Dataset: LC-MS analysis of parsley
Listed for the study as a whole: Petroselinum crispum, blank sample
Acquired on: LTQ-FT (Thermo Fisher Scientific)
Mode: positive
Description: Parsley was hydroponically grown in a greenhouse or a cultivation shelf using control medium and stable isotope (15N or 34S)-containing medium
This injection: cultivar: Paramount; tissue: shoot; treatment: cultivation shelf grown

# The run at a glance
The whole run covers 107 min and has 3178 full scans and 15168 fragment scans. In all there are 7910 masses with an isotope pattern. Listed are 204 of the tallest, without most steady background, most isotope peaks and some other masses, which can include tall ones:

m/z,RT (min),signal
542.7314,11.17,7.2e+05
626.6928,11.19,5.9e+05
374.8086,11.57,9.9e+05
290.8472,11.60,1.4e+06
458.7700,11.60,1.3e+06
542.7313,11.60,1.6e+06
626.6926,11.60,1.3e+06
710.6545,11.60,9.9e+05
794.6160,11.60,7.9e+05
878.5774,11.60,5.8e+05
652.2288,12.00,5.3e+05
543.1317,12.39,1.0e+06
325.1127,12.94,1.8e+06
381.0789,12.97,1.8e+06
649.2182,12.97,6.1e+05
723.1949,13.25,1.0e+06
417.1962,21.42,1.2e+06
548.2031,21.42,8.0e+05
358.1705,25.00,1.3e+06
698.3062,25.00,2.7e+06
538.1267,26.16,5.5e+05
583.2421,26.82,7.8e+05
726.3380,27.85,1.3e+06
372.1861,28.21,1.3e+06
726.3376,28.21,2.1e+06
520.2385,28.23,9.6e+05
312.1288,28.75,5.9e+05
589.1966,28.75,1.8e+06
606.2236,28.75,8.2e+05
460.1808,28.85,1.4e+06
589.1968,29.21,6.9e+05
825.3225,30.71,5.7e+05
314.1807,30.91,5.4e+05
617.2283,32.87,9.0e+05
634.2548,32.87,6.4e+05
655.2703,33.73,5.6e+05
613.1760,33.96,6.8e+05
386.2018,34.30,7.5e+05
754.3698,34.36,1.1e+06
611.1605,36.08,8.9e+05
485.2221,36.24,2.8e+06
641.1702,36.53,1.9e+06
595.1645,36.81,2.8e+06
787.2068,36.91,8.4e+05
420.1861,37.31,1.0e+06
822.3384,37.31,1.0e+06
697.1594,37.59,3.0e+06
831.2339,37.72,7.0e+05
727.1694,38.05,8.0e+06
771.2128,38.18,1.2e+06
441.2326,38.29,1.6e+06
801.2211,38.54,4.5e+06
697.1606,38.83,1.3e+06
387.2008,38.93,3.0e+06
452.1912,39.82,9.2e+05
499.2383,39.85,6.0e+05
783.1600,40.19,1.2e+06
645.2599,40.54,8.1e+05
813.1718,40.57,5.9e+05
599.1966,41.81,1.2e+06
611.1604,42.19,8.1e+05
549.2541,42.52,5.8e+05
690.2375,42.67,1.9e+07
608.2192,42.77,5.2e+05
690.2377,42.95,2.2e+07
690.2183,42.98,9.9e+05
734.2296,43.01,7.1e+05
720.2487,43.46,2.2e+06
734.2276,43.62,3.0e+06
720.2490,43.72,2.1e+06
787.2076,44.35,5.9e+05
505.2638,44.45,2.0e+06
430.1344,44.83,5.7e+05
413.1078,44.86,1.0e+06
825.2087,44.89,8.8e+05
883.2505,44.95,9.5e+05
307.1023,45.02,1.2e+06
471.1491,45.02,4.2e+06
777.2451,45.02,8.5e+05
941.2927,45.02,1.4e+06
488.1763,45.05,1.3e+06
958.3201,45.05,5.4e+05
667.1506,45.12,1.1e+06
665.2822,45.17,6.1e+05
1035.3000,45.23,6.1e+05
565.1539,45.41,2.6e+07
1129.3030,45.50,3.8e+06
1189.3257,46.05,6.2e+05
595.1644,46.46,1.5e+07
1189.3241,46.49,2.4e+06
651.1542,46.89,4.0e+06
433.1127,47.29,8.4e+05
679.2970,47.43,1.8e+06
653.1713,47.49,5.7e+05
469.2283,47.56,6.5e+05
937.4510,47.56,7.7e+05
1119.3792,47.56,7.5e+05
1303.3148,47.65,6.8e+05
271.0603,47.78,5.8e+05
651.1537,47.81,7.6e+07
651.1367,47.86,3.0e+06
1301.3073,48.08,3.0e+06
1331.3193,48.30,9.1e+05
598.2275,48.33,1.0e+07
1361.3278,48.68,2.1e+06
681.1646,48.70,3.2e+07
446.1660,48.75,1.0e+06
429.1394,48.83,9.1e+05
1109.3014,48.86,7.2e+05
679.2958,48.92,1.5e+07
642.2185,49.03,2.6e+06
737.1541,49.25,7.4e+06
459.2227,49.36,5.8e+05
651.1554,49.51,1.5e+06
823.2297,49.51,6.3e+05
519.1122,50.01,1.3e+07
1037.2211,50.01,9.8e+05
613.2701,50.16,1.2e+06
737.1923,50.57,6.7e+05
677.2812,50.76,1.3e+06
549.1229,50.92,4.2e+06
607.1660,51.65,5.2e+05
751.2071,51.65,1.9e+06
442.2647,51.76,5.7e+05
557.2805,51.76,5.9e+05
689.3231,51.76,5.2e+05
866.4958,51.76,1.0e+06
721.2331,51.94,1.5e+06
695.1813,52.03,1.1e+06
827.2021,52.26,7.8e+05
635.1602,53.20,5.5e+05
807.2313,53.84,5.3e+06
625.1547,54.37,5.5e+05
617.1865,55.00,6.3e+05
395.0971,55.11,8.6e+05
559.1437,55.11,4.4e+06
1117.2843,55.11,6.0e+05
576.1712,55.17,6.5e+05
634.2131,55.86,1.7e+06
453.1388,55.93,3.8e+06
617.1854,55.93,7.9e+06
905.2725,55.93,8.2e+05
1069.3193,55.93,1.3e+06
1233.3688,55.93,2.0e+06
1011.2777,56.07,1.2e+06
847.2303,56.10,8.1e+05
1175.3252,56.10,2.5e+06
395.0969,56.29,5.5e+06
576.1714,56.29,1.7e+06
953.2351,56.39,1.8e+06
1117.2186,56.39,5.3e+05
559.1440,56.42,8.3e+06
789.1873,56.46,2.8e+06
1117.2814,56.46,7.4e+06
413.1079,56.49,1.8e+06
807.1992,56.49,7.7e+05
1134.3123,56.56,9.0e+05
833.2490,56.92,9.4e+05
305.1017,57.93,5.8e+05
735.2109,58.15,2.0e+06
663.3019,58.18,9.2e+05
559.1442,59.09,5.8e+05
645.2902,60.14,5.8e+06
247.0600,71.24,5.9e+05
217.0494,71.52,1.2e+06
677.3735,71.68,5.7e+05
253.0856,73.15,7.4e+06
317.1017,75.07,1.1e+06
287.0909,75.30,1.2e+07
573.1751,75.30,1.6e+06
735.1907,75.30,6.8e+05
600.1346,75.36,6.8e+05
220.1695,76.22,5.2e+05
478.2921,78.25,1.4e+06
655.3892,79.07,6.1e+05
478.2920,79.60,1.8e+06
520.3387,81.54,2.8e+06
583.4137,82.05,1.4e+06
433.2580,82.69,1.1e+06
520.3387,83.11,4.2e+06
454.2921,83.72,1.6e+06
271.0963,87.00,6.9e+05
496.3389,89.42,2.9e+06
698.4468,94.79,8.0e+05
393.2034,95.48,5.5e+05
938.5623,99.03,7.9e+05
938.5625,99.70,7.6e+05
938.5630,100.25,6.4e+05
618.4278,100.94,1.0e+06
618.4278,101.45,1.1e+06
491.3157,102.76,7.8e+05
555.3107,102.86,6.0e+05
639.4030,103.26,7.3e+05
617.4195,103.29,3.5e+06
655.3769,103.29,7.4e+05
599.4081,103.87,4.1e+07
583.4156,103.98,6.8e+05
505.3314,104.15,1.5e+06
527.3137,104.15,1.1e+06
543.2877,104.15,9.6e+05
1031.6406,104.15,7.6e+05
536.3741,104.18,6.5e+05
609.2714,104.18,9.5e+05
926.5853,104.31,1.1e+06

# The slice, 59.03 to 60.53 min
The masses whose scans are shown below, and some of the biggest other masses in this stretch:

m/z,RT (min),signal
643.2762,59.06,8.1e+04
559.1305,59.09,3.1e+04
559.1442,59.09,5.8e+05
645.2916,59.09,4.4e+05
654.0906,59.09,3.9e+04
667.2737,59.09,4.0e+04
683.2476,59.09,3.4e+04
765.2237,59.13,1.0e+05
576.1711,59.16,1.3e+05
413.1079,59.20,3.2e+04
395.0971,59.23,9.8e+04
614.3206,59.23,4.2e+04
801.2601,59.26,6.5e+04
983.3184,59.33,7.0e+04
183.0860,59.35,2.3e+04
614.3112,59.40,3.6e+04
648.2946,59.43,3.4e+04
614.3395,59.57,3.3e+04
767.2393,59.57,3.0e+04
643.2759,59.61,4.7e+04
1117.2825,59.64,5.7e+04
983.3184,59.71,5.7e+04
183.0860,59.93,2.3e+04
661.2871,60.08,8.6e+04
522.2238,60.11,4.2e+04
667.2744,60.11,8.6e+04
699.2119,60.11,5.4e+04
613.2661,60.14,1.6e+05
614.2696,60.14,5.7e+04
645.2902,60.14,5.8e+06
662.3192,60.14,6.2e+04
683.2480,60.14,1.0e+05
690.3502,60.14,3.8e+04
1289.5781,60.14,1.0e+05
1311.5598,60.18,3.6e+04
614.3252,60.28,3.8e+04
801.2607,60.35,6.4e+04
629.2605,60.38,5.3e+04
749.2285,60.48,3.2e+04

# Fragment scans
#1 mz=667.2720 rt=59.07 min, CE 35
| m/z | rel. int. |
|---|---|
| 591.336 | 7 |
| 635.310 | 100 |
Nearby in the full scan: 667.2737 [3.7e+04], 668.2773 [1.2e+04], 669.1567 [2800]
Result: Tentative composition C34H44NaO12+. Much of the strong signal is not assigned to this ion.

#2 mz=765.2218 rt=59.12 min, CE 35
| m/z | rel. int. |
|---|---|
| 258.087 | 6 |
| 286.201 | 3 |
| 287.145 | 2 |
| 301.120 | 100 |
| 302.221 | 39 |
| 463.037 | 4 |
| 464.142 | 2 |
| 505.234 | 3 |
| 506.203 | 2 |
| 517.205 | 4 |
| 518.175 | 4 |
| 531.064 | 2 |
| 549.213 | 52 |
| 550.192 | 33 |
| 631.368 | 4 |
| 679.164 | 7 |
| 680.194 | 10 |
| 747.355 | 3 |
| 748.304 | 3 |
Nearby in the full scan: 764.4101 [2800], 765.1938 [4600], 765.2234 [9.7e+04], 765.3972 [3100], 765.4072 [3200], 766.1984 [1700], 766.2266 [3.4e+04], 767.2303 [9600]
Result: Tentative composition C33H42NaO19+. Confidence 0.53.
Annotated peaks:
- 550.192 = C23H34O15+•
- 463.037 = C16H15O16+
- 301.120 = C19H18NaO2+

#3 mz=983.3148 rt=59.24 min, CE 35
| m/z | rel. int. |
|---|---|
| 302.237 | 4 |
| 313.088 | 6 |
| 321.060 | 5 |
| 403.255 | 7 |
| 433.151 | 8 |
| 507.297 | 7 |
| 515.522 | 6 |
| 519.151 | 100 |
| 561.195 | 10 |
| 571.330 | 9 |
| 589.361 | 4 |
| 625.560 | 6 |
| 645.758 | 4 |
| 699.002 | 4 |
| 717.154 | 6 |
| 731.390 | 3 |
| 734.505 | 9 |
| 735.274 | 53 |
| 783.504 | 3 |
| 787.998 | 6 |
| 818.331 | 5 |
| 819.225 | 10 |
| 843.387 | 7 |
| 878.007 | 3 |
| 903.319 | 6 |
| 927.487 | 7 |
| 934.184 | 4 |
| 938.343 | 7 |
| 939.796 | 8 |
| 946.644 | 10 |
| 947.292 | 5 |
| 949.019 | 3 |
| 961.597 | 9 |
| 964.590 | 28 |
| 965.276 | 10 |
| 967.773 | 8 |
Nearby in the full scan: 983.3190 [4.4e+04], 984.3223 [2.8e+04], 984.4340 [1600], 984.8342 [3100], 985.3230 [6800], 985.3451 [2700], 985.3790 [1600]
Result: Tentative composition C46H56NaO22+. Confidence 0.57.
Annotated peaks:
- 735.274 = C32H47O19+
- 717.154 = C29H33O21+
- 507.297 = C28H43O8+
- 433.151 = C22H25O9+
- 321.060 = C15H13O8+

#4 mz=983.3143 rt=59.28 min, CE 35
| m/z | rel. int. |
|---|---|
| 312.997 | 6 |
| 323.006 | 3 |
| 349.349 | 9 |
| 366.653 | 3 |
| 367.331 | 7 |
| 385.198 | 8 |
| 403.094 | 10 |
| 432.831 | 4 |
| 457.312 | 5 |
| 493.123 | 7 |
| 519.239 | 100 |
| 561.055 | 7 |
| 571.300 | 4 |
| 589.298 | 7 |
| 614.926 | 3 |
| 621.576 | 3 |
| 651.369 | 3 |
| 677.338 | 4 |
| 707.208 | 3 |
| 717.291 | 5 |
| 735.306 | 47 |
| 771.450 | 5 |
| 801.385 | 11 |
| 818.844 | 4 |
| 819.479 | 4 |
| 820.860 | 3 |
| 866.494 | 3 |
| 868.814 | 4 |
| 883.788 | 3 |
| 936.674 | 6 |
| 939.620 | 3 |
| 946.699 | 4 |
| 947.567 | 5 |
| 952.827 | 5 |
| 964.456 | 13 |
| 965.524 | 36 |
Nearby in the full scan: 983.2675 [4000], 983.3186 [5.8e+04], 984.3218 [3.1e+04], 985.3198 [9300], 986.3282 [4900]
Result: Tentative composition C46H56NaO22+.

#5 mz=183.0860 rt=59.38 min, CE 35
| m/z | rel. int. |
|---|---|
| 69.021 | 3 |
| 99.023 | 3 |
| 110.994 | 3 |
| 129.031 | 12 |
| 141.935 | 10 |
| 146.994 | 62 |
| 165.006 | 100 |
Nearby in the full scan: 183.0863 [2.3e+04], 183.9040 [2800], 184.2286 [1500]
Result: Tentative composition C6H15O6+. This scan alone may not settle the call. Much of the strong signal is not assigned to this ion.

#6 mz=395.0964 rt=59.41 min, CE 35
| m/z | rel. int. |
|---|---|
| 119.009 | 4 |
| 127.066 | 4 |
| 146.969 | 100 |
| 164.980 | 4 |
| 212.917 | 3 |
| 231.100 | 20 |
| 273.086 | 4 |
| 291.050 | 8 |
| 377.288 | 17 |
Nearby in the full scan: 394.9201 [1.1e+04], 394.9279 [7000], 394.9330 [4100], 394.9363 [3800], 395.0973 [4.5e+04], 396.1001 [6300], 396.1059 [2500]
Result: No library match. Ranked ion formulas (unconfirmed): C17H16N4NaO6+ 0.13.

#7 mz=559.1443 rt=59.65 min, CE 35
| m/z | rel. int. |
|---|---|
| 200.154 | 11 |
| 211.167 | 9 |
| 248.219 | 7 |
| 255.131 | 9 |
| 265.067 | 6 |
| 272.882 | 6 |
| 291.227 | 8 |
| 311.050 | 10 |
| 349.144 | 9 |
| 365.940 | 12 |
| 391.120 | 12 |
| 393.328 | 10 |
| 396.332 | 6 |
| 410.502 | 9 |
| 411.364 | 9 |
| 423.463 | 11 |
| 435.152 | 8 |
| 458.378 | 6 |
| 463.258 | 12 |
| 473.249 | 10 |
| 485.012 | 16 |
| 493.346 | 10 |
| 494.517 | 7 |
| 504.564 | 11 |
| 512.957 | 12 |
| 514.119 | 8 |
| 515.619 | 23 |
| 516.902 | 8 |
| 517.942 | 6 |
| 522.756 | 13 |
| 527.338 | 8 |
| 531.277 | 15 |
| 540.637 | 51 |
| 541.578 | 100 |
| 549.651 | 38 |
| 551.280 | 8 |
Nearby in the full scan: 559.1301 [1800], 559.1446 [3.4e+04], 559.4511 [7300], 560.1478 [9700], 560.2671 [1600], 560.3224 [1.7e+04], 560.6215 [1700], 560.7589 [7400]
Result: Tentative composition C27H27O13+. Much of the strong signal is not assigned to this ion.

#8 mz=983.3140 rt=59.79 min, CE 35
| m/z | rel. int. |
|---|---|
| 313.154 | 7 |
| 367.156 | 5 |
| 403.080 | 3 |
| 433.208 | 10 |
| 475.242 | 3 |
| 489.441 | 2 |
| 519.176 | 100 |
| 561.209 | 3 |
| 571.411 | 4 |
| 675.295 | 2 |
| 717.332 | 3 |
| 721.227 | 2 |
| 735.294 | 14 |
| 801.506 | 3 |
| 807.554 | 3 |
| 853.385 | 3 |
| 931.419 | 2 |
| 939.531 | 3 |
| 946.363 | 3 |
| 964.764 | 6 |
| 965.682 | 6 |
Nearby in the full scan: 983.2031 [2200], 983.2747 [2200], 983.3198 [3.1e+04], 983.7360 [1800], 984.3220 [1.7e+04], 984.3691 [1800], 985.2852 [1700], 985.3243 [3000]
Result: Tentative composition C46H56NaO22+. Confidence 0.57.
Annotated peaks:
- 433.208 = C20H33O10+
- 367.156 = C22H23O5+

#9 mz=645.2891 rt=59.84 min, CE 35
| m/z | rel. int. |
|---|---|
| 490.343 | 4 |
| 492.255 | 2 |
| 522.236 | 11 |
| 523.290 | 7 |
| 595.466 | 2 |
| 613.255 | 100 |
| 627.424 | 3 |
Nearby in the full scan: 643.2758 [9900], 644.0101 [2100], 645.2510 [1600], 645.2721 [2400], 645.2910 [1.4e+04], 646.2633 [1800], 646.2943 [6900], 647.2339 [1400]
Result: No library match. Ranked ion formulas (unconfirmed): C36H44F2KN2O4+ 0.10.

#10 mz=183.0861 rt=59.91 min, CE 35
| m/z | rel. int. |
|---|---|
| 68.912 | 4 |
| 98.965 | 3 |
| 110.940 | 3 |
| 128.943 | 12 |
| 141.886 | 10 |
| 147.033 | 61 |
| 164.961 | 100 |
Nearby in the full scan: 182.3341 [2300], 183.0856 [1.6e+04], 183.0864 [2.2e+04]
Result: Tentative composition C6H15O6+. Much of the strong signal is not assigned to this ion.

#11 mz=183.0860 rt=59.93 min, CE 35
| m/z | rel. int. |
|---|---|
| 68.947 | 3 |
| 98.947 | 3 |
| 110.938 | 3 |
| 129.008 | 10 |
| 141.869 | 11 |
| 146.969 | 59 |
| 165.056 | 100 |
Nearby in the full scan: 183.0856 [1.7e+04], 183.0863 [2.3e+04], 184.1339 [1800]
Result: Tentative composition C6H15O6+. This scan alone may not settle the call. Much of the strong signal is not assigned to this ion.

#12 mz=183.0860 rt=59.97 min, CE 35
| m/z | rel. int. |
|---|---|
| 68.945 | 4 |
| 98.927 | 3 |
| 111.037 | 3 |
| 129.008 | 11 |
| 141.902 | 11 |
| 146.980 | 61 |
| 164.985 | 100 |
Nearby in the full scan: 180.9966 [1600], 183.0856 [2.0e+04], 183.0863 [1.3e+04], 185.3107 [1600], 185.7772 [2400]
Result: Tentative composition C6H15O6+. This scan alone may not settle the call. Much of the strong signal is not assigned to this ion.

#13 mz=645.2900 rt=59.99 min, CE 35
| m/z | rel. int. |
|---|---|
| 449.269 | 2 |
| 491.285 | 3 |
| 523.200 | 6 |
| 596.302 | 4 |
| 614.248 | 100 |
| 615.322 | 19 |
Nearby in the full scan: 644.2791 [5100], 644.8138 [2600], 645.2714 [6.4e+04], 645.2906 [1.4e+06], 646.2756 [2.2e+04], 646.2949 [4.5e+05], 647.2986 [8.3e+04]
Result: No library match. Formula: undetermined. Neutral losses: CH5N to 614.248.

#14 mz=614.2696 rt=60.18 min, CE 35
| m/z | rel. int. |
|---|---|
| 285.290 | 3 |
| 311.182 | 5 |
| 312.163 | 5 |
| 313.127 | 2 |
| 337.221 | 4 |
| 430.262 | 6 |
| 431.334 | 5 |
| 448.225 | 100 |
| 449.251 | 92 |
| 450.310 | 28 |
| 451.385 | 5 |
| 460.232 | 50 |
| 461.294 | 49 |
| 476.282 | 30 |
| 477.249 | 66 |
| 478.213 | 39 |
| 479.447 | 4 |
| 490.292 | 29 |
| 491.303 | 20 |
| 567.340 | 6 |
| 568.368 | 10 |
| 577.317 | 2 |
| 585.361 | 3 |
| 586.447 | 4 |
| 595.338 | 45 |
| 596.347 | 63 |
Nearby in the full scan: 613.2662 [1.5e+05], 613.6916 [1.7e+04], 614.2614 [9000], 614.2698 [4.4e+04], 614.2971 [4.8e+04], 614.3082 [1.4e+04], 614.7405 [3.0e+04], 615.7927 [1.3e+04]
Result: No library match. Ranked ion formulas (unconfirmed): C31H40N3O10+ 0.09. The spectrum may be mixed.

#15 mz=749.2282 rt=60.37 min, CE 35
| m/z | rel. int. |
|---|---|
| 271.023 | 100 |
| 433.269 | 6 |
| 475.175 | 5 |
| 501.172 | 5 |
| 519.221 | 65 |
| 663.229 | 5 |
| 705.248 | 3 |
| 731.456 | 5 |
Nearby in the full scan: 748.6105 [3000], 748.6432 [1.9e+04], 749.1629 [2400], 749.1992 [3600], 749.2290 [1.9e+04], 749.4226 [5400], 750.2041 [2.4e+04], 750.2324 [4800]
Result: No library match. Ranked ion formulas (unconfirmed): C27H47N2O18P2+ 0.12. The spectrum may be mixed.

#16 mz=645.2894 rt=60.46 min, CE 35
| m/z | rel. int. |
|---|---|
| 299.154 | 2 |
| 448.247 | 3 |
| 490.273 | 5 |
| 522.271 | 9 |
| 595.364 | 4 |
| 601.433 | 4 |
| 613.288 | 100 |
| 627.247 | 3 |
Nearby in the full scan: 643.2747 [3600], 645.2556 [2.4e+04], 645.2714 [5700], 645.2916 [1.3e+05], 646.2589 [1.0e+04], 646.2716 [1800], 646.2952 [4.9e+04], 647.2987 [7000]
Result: Level 4: C32H40F3N6O3P | [M+H]+.
Annotated peaks:
- 613.288 = C31H40F2N6O3P+ loss of CHF

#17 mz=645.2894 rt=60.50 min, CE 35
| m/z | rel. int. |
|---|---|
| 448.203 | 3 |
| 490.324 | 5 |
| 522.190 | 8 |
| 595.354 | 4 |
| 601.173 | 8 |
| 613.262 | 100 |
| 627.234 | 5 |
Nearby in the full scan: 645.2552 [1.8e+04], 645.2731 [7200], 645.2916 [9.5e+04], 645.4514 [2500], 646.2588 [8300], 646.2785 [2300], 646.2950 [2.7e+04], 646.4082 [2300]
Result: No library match. Ranked ion formulas (unconfirmed): C36H42FN4O4S+ 0.12. Neutral losses: CH4O to 613.262.

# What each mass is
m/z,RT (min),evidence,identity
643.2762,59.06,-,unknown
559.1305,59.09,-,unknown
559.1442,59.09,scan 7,tentatively C27H27O13+ (the spectrum may be mixed)
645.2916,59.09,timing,probably [M+H]+ of the molecule that gives 667.2737 (tentatively C34H44O12)
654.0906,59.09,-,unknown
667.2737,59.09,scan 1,"tentatively C34H44NaO12+ (the spectrum may be mixed), which with 645.2916 and 683.2476 fits [M+Na]+ of C34H44O12"
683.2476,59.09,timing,probably [M+K]+ of the molecule that gives 667.2737 (tentatively C34H44O12)
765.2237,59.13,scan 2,tentatively C33H42NaO19+
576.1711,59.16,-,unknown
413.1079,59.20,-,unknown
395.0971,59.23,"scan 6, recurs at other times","unknown (perhaps background, or a peak's tail)"
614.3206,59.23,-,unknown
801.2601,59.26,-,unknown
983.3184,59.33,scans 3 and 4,tentatively C46H56NaO22+
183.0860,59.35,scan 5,tentatively C6H15O6+ (the spectrum may be mixed)
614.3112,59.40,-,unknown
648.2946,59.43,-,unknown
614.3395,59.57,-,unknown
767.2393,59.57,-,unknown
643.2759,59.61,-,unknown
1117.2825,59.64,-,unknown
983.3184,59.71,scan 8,tentatively C46H56NaO22+
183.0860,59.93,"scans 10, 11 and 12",tentatively C6H15O6+ (the spectrum may be mixed)
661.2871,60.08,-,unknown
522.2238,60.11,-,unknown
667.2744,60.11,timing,probably [M+Na]+ of the molecule that gives 645.2902 (C32H40F3N6O3P)
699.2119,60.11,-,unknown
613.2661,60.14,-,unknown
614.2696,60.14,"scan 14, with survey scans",probably an isotope peak of 613.2661
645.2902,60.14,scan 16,probably C32H40F3N6O3P [M+H]+
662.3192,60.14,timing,probably [M+NH4]+ of the molecule that gives 645.2902 (C32H40F3N6O3P)
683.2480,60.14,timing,probably [M+K]+ of the molecule that gives 645.2902 (C32H40F3N6O3P)
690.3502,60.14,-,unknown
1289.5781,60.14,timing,probably [2M+H]+ of the molecule that gives 645.2902 (C32H40F3N6O3P)
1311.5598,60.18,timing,probably [2M+Na]+ of the molecule that gives 645.2902 (C32H40F3N6O3P)
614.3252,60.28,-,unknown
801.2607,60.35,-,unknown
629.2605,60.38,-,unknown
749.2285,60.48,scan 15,unknown

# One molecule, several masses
- At 59.09 min, 3 masses probably come from one molecule, C34H44O12: 667.2737 [M+Na]+, 645.2916 [M+H]+ and 683.2476 [M+K]+.
- At 60.14 min, 6 masses probably come from one molecule, C32H40F3N6O3P: 645.2902 [M+H]+, 667.2744 [M+Na]+, 662.3192 [M+NH4]+, 683.2480 [M+K]+, 1289.5781 [2M+H]+ and 1311.5598 [2M+Na]+.